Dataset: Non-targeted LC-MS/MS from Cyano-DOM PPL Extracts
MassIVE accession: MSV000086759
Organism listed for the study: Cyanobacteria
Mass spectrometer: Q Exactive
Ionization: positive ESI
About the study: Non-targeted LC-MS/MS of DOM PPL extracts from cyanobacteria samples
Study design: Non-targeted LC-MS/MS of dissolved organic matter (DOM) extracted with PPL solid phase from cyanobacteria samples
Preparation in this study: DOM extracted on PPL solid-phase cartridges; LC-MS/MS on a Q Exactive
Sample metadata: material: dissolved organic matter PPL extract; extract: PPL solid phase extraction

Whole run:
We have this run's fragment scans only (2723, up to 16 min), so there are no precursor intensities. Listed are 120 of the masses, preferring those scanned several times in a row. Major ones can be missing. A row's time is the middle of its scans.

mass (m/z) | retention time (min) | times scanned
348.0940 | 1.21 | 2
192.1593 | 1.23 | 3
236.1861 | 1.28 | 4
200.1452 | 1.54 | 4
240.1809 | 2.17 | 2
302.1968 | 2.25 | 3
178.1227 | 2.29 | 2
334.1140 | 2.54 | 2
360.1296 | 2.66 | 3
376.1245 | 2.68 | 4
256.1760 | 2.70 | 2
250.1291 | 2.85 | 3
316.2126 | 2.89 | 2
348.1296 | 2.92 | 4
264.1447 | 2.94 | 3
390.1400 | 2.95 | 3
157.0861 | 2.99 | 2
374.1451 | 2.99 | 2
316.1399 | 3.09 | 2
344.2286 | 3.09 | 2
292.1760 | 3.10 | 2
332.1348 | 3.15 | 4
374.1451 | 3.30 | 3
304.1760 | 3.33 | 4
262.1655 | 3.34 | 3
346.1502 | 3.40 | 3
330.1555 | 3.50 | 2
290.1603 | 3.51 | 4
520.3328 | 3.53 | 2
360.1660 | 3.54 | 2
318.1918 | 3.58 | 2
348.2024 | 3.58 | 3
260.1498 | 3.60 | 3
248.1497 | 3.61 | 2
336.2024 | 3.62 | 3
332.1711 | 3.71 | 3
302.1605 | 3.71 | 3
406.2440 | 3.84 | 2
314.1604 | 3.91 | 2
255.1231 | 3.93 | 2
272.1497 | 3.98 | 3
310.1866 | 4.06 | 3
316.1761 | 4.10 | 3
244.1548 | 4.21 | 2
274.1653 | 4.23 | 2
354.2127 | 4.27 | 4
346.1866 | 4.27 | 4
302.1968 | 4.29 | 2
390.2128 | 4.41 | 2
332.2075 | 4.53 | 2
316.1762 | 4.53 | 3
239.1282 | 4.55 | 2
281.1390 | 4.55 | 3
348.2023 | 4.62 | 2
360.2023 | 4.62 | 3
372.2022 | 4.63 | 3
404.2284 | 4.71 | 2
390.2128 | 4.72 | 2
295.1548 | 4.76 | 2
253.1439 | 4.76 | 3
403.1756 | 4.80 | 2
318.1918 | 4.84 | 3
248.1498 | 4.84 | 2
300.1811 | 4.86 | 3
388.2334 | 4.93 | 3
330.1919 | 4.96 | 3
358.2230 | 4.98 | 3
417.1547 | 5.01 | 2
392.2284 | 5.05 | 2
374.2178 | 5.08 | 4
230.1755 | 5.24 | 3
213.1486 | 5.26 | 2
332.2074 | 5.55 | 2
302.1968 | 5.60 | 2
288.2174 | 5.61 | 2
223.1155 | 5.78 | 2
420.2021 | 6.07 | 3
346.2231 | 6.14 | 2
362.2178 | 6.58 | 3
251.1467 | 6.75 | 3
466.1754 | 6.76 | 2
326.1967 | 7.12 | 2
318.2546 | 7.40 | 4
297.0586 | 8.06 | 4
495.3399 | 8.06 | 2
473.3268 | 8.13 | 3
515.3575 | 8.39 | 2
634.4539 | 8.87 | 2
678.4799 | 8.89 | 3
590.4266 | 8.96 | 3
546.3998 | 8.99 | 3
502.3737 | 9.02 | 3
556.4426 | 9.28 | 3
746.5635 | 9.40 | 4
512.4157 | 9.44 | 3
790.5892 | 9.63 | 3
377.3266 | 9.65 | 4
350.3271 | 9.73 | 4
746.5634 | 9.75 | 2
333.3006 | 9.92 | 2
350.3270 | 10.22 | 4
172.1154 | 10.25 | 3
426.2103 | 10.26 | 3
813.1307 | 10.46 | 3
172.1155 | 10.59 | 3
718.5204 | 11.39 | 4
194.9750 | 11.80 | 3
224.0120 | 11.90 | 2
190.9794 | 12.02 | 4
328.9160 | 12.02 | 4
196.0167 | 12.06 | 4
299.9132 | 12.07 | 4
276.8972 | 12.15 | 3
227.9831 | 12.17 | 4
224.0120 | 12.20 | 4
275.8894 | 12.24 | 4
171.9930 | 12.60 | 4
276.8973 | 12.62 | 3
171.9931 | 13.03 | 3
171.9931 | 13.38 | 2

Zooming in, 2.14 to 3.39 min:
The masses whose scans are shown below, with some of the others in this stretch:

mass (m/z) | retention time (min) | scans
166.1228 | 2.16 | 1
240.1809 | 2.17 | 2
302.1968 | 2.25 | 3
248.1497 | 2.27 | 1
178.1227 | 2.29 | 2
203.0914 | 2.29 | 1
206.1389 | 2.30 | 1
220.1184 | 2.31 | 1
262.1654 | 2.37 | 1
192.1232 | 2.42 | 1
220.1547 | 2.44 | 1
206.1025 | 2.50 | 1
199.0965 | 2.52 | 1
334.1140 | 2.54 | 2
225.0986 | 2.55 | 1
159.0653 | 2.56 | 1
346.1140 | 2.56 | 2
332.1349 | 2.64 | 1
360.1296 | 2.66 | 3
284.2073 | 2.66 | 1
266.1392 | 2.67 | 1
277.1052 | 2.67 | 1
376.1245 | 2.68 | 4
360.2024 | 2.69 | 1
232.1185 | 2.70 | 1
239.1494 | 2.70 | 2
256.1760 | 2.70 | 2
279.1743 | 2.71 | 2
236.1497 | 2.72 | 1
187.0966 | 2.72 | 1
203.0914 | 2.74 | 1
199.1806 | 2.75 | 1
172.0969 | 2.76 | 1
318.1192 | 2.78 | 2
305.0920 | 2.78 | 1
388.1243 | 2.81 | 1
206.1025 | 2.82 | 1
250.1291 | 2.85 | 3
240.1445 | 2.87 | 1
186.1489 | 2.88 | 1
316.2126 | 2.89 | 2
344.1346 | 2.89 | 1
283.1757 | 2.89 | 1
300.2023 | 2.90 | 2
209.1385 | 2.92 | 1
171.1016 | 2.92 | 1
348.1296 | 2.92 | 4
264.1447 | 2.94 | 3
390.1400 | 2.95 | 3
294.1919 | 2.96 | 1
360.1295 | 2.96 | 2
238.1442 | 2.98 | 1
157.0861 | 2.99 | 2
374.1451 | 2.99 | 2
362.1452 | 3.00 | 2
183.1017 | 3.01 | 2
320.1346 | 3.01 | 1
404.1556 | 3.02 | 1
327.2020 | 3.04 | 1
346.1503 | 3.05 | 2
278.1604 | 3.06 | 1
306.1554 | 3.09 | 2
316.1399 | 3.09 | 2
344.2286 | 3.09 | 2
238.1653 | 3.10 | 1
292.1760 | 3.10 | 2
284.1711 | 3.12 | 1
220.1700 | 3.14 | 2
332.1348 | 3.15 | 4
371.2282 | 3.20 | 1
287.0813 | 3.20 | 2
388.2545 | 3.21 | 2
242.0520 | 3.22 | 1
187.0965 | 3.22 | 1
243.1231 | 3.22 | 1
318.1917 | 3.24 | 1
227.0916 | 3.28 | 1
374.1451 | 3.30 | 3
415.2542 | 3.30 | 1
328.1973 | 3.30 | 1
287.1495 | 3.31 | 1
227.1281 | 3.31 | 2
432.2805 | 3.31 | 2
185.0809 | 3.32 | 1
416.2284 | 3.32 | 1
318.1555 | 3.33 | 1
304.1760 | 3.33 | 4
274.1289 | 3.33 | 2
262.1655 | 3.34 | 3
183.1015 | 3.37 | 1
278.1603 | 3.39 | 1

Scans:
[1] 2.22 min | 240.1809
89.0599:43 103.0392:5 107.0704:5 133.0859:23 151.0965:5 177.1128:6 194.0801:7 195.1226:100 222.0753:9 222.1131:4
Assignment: Likely formula C10H22O5 ([M+NH4]+, ion C10H26NO5+). Likely class: Organooxygen compounds.
Peak formulas, by exact mass: m/z 195.1226 C8H19O5+ loss of C2H7N; m/z 177.1128 C8H17O4+; m/z 151.0965 C6H15O4+ loss of C4H11NO; m/z 107.0704 C4H11O3+; m/z 103.0392 C4H7O3+; m/z 89.0599 C4H9O2+
Candidates for C10H22O5 [M+NH4]+, with the chance of each: 3,6,9,12-Tetraoxatetradecan-1-ol, CCOCCOCCOCCOCCO 41%; something else 59%

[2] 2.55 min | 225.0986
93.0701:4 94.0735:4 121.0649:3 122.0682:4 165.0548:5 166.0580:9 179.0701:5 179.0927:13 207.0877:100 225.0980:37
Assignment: Likely formula C9H12N4O3 ([M+H]+, ion C9H13N4O3+).
Peak formulas, by exact mass: m/z 225.0980 C9H13N4O3+ precursor; m/z 207.0877 C9H11N4O2+ loss of H2O; m/z 179.0927 C8H11N4O+ loss of CH2O2

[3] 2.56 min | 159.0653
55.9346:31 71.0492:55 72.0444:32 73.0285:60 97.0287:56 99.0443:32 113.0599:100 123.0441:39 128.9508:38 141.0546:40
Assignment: Likely formula C7H10O4 ([M+H]+, ion C7H11O4+).
Peak formulas, by exact mass: m/z 141.0546 C7H9O3+ loss of H2O; m/z 123.0441 C7H7O2+ loss of 2 H2O; m/z 113.0599 C6H9O2+ loss of CH2O2; m/z 99.0443 C5H7O2+ loss of C2H4O2; m/z 97.0287 C5H5O2+ loss of C2H6O2; m/z 73.0285 C3H5O2+ loss of C4H6O2; m/z 71.0492 C4H7O+ loss of C3H4O3

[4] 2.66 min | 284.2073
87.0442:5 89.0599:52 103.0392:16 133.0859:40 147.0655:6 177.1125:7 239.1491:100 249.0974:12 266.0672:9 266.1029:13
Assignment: Likely formula C12H26O6 ([M+NH4]+, ion C12H30NO6+). Likely class: Organooxygen compounds.
Peak formulas, by exact mass: m/z 239.1491 C10H23O6+ loss of C2H7N; m/z 147.0655 C6H11O4+; m/z 133.0859 C6H13O3+; m/z 103.0392 C4H7O3+; m/z 89.0599 C4H9O2+; m/z 87.0442 C4H7O2+
Candidates for C12H26O6 [M+NH4]+, with the chance of each: 3,6,9,12,15-Pentaoxaheptadecan-1-ol, CCOCCOCCOCCOCCOCCO 41%; something else 59%

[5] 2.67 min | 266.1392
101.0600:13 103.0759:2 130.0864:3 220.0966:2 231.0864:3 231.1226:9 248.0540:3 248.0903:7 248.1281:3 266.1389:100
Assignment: Ion formula C14H20NO4+; adduct and structure open.
Peak formulas, by exact mass: m/z 266.1389 C14H20NO4+ precursor; m/z 248.1281 C14H18NO3+ loss of H2O; m/z 220.0966 C12H14NO3+ loss of C2H6O; m/z 130.0864 C6H12NO2+; m/z 103.0759 C5H11O2+; m/z 101.0600 C5H9O2+

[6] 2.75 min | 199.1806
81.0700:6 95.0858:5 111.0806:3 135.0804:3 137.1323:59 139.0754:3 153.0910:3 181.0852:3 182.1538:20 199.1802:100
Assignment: Ion formula C11H23N2O+; adduct and structure open.
Peak formulas, by exact mass: m/z 199.1802 C11H23N2O+ precursor; m/z 182.1538 C11H20NO+ loss of NH3; m/z 137.1323 C10H17+ loss of CH6N2O; m/z 111.0806 C7H11O+ loss of C4H12N2; m/z 95.0858 C7H11+; m/z 81.0700 C6H9+

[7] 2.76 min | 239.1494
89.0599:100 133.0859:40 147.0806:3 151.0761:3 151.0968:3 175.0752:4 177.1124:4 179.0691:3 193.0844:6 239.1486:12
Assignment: [M+H]+ of C10H22O6; a weak lead is pentaethylene glycol, OCCOCCOCCOCCOCCO or something close to it. Likely class: Organooxygen compounds.
Peak formulas, by exact mass: m/z 239.1486 C10H23O6+ precursor; m/z 177.1124 C8H17O4+ loss of C2H6O2; m/z 133.0859 C6H13O3+; m/z 89.0599 C4H9O2+
Candidates for C10H22O6 [M+H]+, with the chance of each: pentaethylene glycol, OCCOCCOCCOCCOCCO 48%; something else 52%

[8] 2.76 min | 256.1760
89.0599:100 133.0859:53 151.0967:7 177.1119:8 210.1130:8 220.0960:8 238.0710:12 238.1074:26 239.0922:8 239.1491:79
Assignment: Comes out with scan 7, and the two masses fit one molecule, C10H22O6, as [M+H]+ there and [M+NH4]+ here. That would make the ion C10H26NO6+.
Peak formulas, by exact mass: m/z 239.1491 C10H23O6+ loss of NH3; m/z 177.1119 C8H17O4+; m/z 151.0967 C6H15O4+; m/z 133.0859 C6H13O3+; m/z 89.0599 C4H9O2+

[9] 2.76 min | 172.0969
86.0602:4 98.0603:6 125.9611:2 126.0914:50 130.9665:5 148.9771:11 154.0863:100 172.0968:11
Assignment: Likely formula C8H13NO3 ([M+H]+, ion C8H14NO3+).
Peak formulas, by exact mass: m/z 172.0968 C8H14NO3+ precursor; m/z 154.0863 C8H12NO2+ loss of H2O; m/z 126.0914 C7H12NO+ loss of CH2O2; m/z 98.0603 C5H8NO+ loss of C3H6O2; m/z 86.0602 C4H8NO+ loss of C4H6O2

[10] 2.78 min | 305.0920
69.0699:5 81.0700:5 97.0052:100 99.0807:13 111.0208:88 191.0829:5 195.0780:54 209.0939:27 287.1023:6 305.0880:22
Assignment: Ion formula probably C9H23O7P2+. Likely class: Organic phosphonic acids and derivatives.
Peak formulas, by exact mass: m/z 305.0880 C9H23O7P2+ precursor; m/z 209.0939 C8H18O4P+ loss of CH5O3P; m/z 195.0780 C7H16O4P+; m/z 191.0829 C8H16O3P+; m/z 111.0208 C2H8O3P+; m/z 99.0807 C6H11O+; m/z 97.0052 CH6O3P+; m/z 81.0700 C6H9+; m/z 69.0699 C5H9+

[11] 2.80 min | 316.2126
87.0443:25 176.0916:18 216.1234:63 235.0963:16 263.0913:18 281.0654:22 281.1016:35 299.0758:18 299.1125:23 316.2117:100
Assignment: Ion formula probably C16H30NO5+.

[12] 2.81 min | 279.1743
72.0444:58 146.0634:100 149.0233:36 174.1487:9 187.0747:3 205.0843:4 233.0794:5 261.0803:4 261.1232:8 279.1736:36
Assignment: Low-mass fragments fit 72.0444 C3H6NO+. Candidate ion formulas, none certain: C12H27N2O3S+ 0.48.

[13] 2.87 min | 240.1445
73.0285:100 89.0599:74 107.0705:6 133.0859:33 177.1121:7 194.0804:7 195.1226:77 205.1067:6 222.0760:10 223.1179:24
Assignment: Ion formula C9H22NO6+; adduct and structure open. Likely class: Carboxylic acids and derivatives.
Peak formulas, by exact mass: m/z 223.1179 C9H19O6+ loss of NH3; m/z 205.1067 C9H17O5+ loss of H2O + NH3; m/z 195.1226 C8H19O5+ loss of CH3NO; m/z 177.1121 C8H17O4+ loss of CH5NO2; m/z 133.0859 C6H13O3+; m/z 107.0705 C4H11O3+; m/z 89.0599 C4H9O2+; m/z 73.0285 C3H5O2+

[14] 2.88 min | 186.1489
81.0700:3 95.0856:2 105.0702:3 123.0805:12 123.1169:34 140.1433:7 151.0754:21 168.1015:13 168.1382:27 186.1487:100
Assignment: Likely formula C10H19NO2 ([M+H]+, ion C10H20NO2+).
Peak formulas, by exact mass: m/z 186.1487 C10H20NO2+ precursor; m/z 168.1382 C10H18NO+ loss of H2O; m/z 140.1433 C9H18N+ loss of CH2O2; m/z 123.1169 C9H15+ loss of CH5NO2; m/z 123.0805 C8H11O+; m/z 105.0702 C8H9+; m/z 95.0856 C7H11+ loss of C3H9NO2; m/z 81.0700 C6H9+

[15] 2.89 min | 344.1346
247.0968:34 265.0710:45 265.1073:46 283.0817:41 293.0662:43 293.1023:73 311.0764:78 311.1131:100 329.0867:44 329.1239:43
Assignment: Likely formula C15H18O8 ([M+NH4]+, ion C15H22NO8+). This scan alone may not settle the call.
Peak formulas, by exact mass: m/z 283.0817 C13H15O7+ loss of C2H7NO; m/z 265.1073 C14H17O5+ loss of CH5NO3; m/z 265.0710 C13H13O6+; m/z 247.0968 C14H15O4+

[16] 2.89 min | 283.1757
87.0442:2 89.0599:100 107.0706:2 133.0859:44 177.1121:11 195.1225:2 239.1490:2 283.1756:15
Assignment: Neutral formula C12H26O7 ([M+H]+); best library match Hexaethylene glycol, SMILES OCCOCCOCCOCCOCCOCCO. Class: Organic oxygen compounds / Organooxygen compounds.
Peak formulas, by exact mass: m/z 283.1756 C12H27O7+ precursor; m/z 239.1490 C10H23O6+ loss of C2H4O; m/z 195.1225 C8H19O5+ loss of C4H8O2; m/z 177.1121 C8H17O4+; m/z 133.0859 C6H13O3+; m/z 89.0599 C4H9O2+; m/z 87.0442 C4H7O2+

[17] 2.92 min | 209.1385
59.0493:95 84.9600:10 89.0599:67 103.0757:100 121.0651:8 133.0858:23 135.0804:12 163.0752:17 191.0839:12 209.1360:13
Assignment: Likely COCCOCCOCCOCCO (C9H20O5, [M+H]+).
Peak formulas, by exact mass: m/z 133.0858 C6H13O3+ loss of C3H8O2; m/z 121.0651 C8H9O+; m/z 103.0757 C5H11O2+; m/z 89.0599 C4H9O2+; m/z 59.0493 C3H7O+
Candidates for C9H20O5 [M+H]+, with the chance of each: COCCOCCOCCOCCO 80%; something else 20%

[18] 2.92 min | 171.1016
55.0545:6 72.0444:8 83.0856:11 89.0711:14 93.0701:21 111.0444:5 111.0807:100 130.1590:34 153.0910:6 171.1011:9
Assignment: Likely formula C9H14O3 ([M+H]+, ion C9H15O3+).
Peak formulas, by exact mass: m/z 171.1011 C9H15O3+ precursor; m/z 153.0910 C9H13O2+ loss of H2O; m/z 111.0807 C7H11O+ loss of C2H4O2; m/z 111.0444 C6H7O2+ loss of C3H8O; m/z 93.0701 C7H9+ loss of C2H6O3; m/z 83.0856 C6H11+ loss of C3H4O3; m/z 55.0545 C4H7+

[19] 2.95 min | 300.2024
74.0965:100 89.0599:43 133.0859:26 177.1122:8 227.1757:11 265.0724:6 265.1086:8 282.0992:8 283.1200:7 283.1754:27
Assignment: Appears at about the same time as scan 16, and together they fit one molecule, C12H26O7, as [M+H]+ there and [M+NH4]+ here. That would make the ion C12H30NO7+.
Peak formulas, by exact mass: m/z 283.1754 C12H27O7+ loss of NH3; m/z 133.0859 C6H13O3+; m/z 89.0599 C4H9O2+

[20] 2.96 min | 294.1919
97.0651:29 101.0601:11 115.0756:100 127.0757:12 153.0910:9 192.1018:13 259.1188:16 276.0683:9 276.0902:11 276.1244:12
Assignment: Likely formula C13H24O6 ([M+NH4]+, ion C13H28NO6+).
Peak formulas, by exact mass: m/z 192.1018 C11H14NO2+; m/z 153.0910 C9H13O2+; m/z 127.0757 C7H11O2+; m/z 115.0756 C6H11O2+; m/z 101.0601 C5H9O2+; m/z 97.0651 C6H9O+

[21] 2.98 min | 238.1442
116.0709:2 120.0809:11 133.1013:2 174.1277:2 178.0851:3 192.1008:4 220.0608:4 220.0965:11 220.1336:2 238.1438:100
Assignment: Likely formula C13H19NO3 ([M+H]+, ion C13H20NO3+).
Peak formulas, by exact mass: m/z 238.1438 C13H20NO3+ precursor; m/z 220.1336 C13H18NO2+ loss of H2O; m/z 174.1277 C12H16N+ loss of CH2O2 + H2O; m/z 133.1013 C10H13+; m/z 120.0809 C8H10N+; m/z 116.0709 C5H10NO2+

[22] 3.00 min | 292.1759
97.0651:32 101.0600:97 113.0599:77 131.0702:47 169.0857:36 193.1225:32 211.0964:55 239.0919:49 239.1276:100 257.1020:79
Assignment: Ion formula probably C13H26NO6+.
Peak formulas, by exact mass: m/z 239.1276 C13H19O4+ loss of 2 H2O + NH3; m/z 211.0964 C11H15O4+; m/z 193.1225 C12H17O2+; m/z 131.0702 C6H11O3+; m/z 113.0599 C6H9O2+; m/z 101.0600 C5H9O2+; m/z 97.0651 C6H9O+

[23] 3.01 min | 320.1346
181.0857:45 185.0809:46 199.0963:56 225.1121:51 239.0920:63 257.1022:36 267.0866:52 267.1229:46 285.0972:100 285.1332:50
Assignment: Likely formula C13H18O8 ([M+NH4]+, ion C13H22NO8+).
Peak formulas, by exact mass: m/z 285.0972 C13H17O7+ loss of H2O + NH3; m/z 267.0866 C13H15O6+ loss of 2 H2O + NH3; m/z 257.1022 C12H17O6+ loss of CH5NO2; m/z 239.0920 C12H15O5+; m/z 225.1121 C12H17O4+ loss of CH5NO4; m/z 199.0963 C10H15O4+; m/z 185.0809 C9H13O4+; m/z 181.0857 C10H13O3+

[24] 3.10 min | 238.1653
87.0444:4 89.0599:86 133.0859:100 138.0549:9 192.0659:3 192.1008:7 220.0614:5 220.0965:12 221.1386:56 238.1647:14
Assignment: Likely 15-Crown-5, C1COCCOCCOCCOCCO1 (C10H20O5, [M+NH4]+).
Peak formulas, by exact mass: m/z 238.1647 C10H24NO5+ precursor; m/z 221.1386 C10H21O5+ loss of NH3; m/z 133.0859 C6H13O3+; m/z 89.0599 C4H9O2+; m/z 87.0444 C4H7O2+
Candidates for C10H20O5 [M+NH4]+, with the chance of each: 15-Crown-5, C1COCCOCCOCCOCCO1 72%; something else 28%

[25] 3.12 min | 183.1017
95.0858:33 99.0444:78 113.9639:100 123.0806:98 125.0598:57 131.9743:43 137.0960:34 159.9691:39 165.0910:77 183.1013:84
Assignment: Likely formula C10H14O3 ([M+H]+, ion C10H15O3+).
Peak formulas, by exact mass: m/z 183.1013 C10H15O3+ precursor; m/z 165.0910 C10H13O2+ loss of H2O; m/z 137.0960 C9H13O+ loss of CH2O2; m/z 125.0598 C7H9O2+ loss of C3H6O; m/z 123.0806 C8H11O+ loss of C2H4O2; m/z 99.0444 C5H7O2+ loss of C5H8O; m/z 95.0858 C7H11+ loss of C3H4O3

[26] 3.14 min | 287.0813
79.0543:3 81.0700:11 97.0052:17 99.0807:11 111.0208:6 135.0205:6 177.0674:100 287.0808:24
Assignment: Likely CCC1(COP(C)(=O)OC)COP(C)(=O)OC1 (C9H20O6P2, [M+H]+). Likely class: Organooxygen compounds.
Peak formulas, by exact mass: m/z 287.0808 C9H21O6P2+ precursor; m/z 177.0674 C7H14O3P+; m/z 135.0205 C4H8O3P+; m/z 111.0208 C2H8O3P+; m/z 99.0807 C6H11O+; m/z 97.0052 CH6O3P+; m/z 81.0700 C6H9+
Candidates for C9H20O6P2 [M+H]+, with the chance of each: CCC1(COP(C)(=O)OC)COP(C)(=O)OC1 78%; something else 22%

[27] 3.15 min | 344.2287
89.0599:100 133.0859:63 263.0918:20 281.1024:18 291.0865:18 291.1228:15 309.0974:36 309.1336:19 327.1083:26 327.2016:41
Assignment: Likely heptaethylene glycol, OCCOCCOCCOCCOCCOCCOCCO or a close isomer (C14H30O8, [M+NH4]+).
Peak formulas, by exact mass: m/z 327.2016 C14H31O8+ loss of NH3; m/z 133.0859 C6H13O3+; m/z 89.0599 C4H9O2+
Candidates for C14H30O8 [M+NH4]+, with the chance of each: heptaethylene glycol, OCCOCCOCCOCCOCCOCCOCCO 14%; something else 86%

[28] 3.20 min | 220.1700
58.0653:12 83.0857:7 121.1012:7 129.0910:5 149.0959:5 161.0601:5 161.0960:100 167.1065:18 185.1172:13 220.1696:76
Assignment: Ion formula probably C14H22NO+.
Peak formulas, by exact mass: m/z 220.1696 C14H22NO+ precursor; m/z 161.0960 C11H13O+ loss of C3H9N; m/z 149.0959 C10H13O+ loss of C4H9N; m/z 121.1012 C9H13+ loss of C5H9NO; m/z 83.0857 C6H11+; m/z 58.0653 C3H8N+

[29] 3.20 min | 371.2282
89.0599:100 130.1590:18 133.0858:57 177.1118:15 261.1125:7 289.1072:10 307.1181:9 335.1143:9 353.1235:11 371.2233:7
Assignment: [M+H]+ of C16H34O9; best candidate, uncertain: Octaethylene glycol, OCCOCCOCCOCCOCCOCCOCCOCCO.
Peak formulas, by exact mass: m/z 177.1118 C8H17O4+; m/z 133.0858 C6H13O3+; m/z 89.0599 C4H9O2+
Candidates for C16H34O9 [M+H]+, with the chance of each: Octaethylene glycol, OCCOCCOCCOCCOCCOCCOCCOCCO 63%; something else 37%

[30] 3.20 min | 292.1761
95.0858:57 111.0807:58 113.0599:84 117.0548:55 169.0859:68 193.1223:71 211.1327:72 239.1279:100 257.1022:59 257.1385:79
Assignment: Likely formula C13H22O6 ([M+NH4]+, ion C13H26NO6+).
Peak formulas, by exact mass: m/z 257.1385 C13H21O5+ loss of H2O + NH3; m/z 239.1279 C13H19O4+ loss of 2 H2O + NH3; m/z 211.1327 C12H19O3+; m/z 193.1223 C12H17O2+; m/z 117.0548 C5H9O3+; m/z 113.0599 C6H9O2+; m/z 111.0807 C7H11O+; m/z 95.0858 C7H11+

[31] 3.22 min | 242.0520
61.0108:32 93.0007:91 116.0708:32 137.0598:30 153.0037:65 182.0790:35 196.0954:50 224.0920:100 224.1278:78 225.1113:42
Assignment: Not annotated.

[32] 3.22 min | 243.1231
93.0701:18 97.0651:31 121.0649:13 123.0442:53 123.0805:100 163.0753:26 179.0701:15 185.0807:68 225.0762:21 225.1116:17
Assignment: Likely formula C12H18O5 ([M+H]+, ion C12H19O5+).
Peak formulas, by exact mass: m/z 225.1116 C12H17O4+ loss of H2O; m/z 185.0807 C9H13O4+ loss of C3H6O; m/z 179.0701 C10H11O3+; m/z 163.0753 C10H11O2+; m/z 123.0805 C8H11O+; m/z 123.0442 C7H7O2+; m/z 121.0649 C8H9O+; m/z 97.0651 C6H9O+; m/z 93.0701 C7H9+

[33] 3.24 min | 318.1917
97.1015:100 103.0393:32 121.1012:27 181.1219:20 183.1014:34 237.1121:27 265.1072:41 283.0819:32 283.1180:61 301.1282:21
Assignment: Likely formula C15H24O6 ([M+NH4]+, ion C15H28NO6+).
Peak formulas, by exact mass: m/z 237.1121 C13H17O4+; m/z 183.1014 C10H15O3+; m/z 181.1219 C11H17O2+; m/z 121.1012 C9H13+; m/z 103.0393 C4H7O3+; m/z 97.1015 C7H13+

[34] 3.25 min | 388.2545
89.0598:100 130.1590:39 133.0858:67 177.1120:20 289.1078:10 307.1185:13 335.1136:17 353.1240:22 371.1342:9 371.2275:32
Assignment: Appears at about the same time as scan 29, and together they fit one molecule, C16H34O9, as [M+H]+ there and [M+NH4]+ here. That would make the ion C16H38NO9+.
Peak formulas, by exact mass: m/z 371.2275 C16H35O9+ loss of NH3; m/z 177.1120 C8H17O4+; m/z 133.0858 C6H13O3+; m/z 89.0598 C4H9O2+

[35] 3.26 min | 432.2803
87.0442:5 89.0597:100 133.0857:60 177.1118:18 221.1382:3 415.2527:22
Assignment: Likely Nonaethylene glycol, OCCOCCOCCOCCOCCOCCOCCOCCOCCO (C18H38O10, [M+NH4]+).
Peak formulas, by exact mass: m/z 415.2527 C18H39O10+ loss of NH3; m/z 177.1118 C8H17O4+; m/z 133.0857 C6H13O3+; m/z 89.0597 C4H9O2+; m/z 87.0442 C4H7O2+
Candidates for C18H38O10 [M+NH4]+, with the chance of each: Nonaethylene glycol, OCCOCCOCCOCCOCCOCCOCCOCCOCCO 88%; something else 12%

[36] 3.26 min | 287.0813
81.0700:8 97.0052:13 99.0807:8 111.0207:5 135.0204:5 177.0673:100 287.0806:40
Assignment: Likely CCC1(COP(C)(=O)OC)COP(C)(=O)OC1 (C9H20O6P2, [M+H]+). Likely class: Organooxygen compounds.
Peak formulas, by exact mass: m/z 287.0806 C9H21O6P2+ precursor; m/z 177.0673 C7H14O3P+; m/z 135.0204 C4H8O3P+; m/z 111.0207 C2H8O3P+; m/z 99.0807 C6H11O+; m/z 97.0052 CH6O3P+; m/z 81.0700 C6H9+
Candidates for C9H20O6P2 [M+H]+, with the chance of each: CCC1(COP(C)(=O)OC)COP(C)(=O)OC1 78%; something else 22%

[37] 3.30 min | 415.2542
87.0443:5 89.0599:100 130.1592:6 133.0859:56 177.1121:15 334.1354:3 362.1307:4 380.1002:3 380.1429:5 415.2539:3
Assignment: Comes out with scan 35, and the two masses fit one molecule, C18H38O10, as [M+NH4]+ there and [M+H]+ here. Likely Nonaethylene glycol, OCCOCCOCCOCCOCCOCCOCCOCCOCCO (C18H38O10, [M+H]+).
Peak formulas, by exact mass: m/z 415.2539 C18H39O10+ precursor; m/z 177.1121 C8H17O4+; m/z 133.0859 C6H13O3+; m/z 89.0599 C4H9O2+; m/z 87.0443 C4H7O2+
Candidates for C18H38O10 [M+H]+, with the chance of each: Nonaethylene glycol, OCCOCCOCCOCCOCCOCCOCCOCCOCCO 89%; something else 11%

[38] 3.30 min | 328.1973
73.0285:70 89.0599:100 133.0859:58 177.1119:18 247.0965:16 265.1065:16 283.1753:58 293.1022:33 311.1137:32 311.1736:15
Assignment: [M+NH4]+ of C13H26O8; best candidate, uncertain: O=COCCOCCOCCOCCOCCOCCO.
Peak formulas, by exact mass: m/z 283.1753 C12H27O7+ loss of CH3NO; m/z 177.1119 C8H17O4+; m/z 133.0859 C6H13O3+; m/z 89.0599 C4H9O2+; m/z 73.0285 C3H5O2+
Candidates for C13H26O8 [M+NH4]+, with the chance of each: O=COCCOCCOCCOCCOCCOCCO 69%; something else 31%

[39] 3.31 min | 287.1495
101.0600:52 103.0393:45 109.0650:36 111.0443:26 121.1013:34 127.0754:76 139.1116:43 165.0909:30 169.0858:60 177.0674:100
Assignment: Likely formula C14H22O6 ([M+H]+, ion C14H23O6+).
Peak formulas, by exact mass: m/z 169.0858 C9H13O3+; m/z 165.0909 C10H13O2+; m/z 139.1116 C9H15O+; m/z 127.0754 C7H11O2+; m/z 121.1013 C9H13+; m/z 111.0443 C6H7O2+; m/z 109.0650 C7H9O+; m/z 103.0393 C4H7O3+; m/z 101.0600 C5H9O2+

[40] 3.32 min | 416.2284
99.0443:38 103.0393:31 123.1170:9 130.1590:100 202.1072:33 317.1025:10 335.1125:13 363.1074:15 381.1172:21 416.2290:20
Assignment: Ion formula probably C20H34NO8+. This spectrum alone may not be enough to confirm it.
Peak formulas, by exact mass: m/z 416.2290 C20H34NO8+ precursor; m/z 202.1072 C9H16NO4+; m/z 123.1170 C9H15+; m/z 103.0393 C4H7O3+; m/z 99.0443 C5H7O2+

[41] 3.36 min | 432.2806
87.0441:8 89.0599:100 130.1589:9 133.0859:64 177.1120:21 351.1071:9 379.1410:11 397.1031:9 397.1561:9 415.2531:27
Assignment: Likely Nonaethylene glycol, OCCOCCOCCOCCOCCOCCOCCOCCOCCO (C18H38O10, [M+NH4]+). Likely class: Organooxygen compounds.
Peak formulas, by exact mass: m/z 415.2531 C18H39O10+ loss of NH3; m/z 177.1120 C8H17O4+; m/z 133.0859 C6H13O3+; m/z 89.0599 C4H9O2+; m/z 87.0441 C4H7O2+
Candidates for C18H38O10 [M+NH4]+, with the chance of each: Nonaethylene glycol, OCCOCCOCCOCCOCCOCCOCCOCCOCCO 83%; something else 17%

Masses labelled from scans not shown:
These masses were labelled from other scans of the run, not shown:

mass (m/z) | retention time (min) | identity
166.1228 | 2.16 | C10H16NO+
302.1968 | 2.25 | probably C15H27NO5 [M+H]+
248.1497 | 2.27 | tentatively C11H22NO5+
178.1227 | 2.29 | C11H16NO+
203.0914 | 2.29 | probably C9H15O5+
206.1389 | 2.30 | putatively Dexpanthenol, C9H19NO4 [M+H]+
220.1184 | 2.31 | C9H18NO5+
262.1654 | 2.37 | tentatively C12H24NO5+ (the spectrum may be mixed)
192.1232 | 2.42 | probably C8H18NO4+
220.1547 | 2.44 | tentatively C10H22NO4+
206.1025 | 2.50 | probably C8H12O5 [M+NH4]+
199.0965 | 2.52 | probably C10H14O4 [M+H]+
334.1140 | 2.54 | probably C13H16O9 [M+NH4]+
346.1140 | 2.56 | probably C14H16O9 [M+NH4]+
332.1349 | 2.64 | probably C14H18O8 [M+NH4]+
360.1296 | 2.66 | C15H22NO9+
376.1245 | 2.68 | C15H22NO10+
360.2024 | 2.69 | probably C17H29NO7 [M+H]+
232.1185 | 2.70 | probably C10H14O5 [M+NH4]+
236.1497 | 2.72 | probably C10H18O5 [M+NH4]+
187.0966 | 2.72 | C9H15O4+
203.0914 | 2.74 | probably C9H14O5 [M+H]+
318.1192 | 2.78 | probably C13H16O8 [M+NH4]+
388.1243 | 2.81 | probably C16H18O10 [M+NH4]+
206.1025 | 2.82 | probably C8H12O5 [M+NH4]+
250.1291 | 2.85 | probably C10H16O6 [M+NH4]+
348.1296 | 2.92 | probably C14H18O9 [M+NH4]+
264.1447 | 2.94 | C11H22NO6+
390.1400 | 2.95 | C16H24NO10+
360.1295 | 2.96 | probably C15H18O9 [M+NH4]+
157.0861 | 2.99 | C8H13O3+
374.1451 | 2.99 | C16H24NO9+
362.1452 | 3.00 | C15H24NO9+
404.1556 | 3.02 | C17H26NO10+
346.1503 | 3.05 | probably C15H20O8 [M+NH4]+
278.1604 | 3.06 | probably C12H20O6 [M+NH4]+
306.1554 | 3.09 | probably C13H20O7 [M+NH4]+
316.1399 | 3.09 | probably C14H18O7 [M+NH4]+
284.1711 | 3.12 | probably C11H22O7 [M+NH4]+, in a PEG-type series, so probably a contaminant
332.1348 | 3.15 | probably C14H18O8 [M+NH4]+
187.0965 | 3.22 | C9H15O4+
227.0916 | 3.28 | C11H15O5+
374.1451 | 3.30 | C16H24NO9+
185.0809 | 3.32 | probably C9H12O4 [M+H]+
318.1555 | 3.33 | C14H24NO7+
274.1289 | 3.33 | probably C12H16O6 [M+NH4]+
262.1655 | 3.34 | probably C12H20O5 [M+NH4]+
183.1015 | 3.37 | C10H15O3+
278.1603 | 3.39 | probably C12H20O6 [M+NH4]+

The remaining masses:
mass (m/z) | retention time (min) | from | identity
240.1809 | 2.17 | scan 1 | probably C10H22O5 [M+NH4]+
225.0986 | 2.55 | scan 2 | probably C9H12N4O3 [M+H]+
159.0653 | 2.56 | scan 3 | probably C7H10O4 [M+H]+
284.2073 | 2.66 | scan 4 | probably C12H26O6 [M+NH4]+
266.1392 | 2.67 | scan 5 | C14H20NO4+
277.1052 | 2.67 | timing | probably [M+K]+ of the molecule that gives 239.1494 (tentatively pentaethylene glycol or an isomer), usually a lab contaminant
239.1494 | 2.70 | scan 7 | tentatively pentaethylene glycol or an isomer, C10H22O6 [M+H]+, usually a lab contaminant
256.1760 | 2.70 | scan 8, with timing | probably [M+NH4]+ of the molecule that gives 239.1494 (tentatively pentaethylene glycol or an isomer), usually a lab contaminant
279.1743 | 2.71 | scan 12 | unknown
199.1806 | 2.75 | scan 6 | C11H23N2O+
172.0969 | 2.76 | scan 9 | probably C8H13NO3 [M+H]+
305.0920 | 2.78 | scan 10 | tentatively C9H23O7P2+
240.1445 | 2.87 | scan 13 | C9H22NO6+, in a PEG-type series, so probably a contaminant
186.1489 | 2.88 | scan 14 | probably C10H19NO2 [M+H]+
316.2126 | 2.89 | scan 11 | tentatively C16H30NO5+
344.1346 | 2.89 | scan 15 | probably C15H18O8 [M+NH4]+
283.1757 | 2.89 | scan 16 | putatively Hexaethylene glycol, C12H26O7 [M+H]+, usually a lab contaminant
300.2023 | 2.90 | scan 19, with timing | probably [M+NH4]+ of the molecule that gives 283.1757 (putatively Hexaethylene glycol), usually a lab contaminant
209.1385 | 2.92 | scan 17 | likely COCCOCCOCCOCCO, C9H20O5 [M+H]+, usually a lab contaminant
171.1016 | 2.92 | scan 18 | probably C9H14O3 [M+H]+
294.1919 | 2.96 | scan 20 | probably C13H24O6 [M+NH4]+
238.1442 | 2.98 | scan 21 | probably C13H19NO3 [M+H]+
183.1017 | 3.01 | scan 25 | probably C10H14O3 [M+H]+
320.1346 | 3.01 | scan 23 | probably C13H18O8 [M+NH4]+
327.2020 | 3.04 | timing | probably [M+H]+ of the molecule that gives 344.2286 (likely heptaethylene glycol or an isomer), usually a lab contaminant
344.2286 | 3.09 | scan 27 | likely heptaethylene glycol or an isomer, C14H30O8 [M+NH4]+, usually a lab contaminant
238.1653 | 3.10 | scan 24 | likely 15-Crown-5, C10H20O5 [M+NH4]+, usually a lab contaminant
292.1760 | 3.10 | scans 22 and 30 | probably C13H22O6 [M+NH4]+
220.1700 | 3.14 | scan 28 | tentatively C14H22NO+
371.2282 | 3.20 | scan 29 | tentatively Octaethylene glycol, C16H34O9 [M+H]+, usually a lab contaminant
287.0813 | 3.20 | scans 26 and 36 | likely CCC1(COP(C)(=O)OC)COP(C)(=O)OC1, C9H20O6P2 [M+H]+, usually a lab contaminant
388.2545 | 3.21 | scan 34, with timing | probably [M+NH4]+ of the molecule that gives 371.2282 (tentatively Octaethylene glycol), usually a lab contaminant
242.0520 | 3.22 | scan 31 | unknown
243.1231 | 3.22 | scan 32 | probably C12H18O5 [M+H]+
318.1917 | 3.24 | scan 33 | probably C15H24O6 [M+NH4]+
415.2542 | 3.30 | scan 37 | likely Nonaethylene glycol, C18H38O10 [M+H]+, usually a lab contaminant
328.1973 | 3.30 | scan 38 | tentatively O=COCCOCCOCCOCCOCCOCCO, C13H26O8 [M+NH4]+, usually a lab contaminant
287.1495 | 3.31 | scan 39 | probably C14H22O6 [M+H]+
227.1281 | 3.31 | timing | probably [M+H-H2O]+ of the molecule that gives 262.1655 (C12H20O5)
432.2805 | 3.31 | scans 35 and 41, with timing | probably [M+NH4]+ of the molecule that gives 415.2542 (likely Nonaethylene glycol), usually a lab contaminant
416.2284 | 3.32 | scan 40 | tentatively C20H34NO8+
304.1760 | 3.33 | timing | probably [M+NH4]+ of the molecule that gives 287.1495 (C14H22O6)

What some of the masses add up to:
- At 2.70 min, 3 masses probably come from one molecule, tentatively pentaethylene glycol or an isomer (C10H22O6), usually a lab contaminant: 239.1494 [M+H]+, 256.1760 [M+NH4]+ and 277.1052 [M+K]+.
- At 2.89 min, 2 masses probably come from one molecule, putatively Hexaethylene glycol (C12H26O7), usually a lab contaminant: 283.1757 [M+H]+ and 300.2023 [M+NH4]+.
- At 3.09 min, 2 masses probably come from one molecule, likely heptaethylene glycol or an isomer (C14H30O8), usually a lab contaminant: 344.2286 [M+NH4]+ and 327.2020 [M+H]+.
- At 3.20 min, 2 masses probably come from one molecule, tentatively Octaethylene glycol (C16H34O9), usually a lab contaminant: 371.2282 [M+H]+ and 388.2545 [M+NH4]+.
- At 3.30 min, 2 masses probably come from one molecule, likely Nonaethylene glycol (C18H38O10), usually a lab contaminant: 415.2542 [M+H]+ and 432.2805 [M+NH4]+.
- At 3.31 min, 2 masses probably come from one molecule, C14H22O6: 287.1495 [M+H]+ and 304.1760 [M+NH4]+.
- At 3.34 min, 2 masses probably come from one molecule, C12H20O5: 262.1655 [M+NH4]+ and 227.1281 [M+H-H2O]+.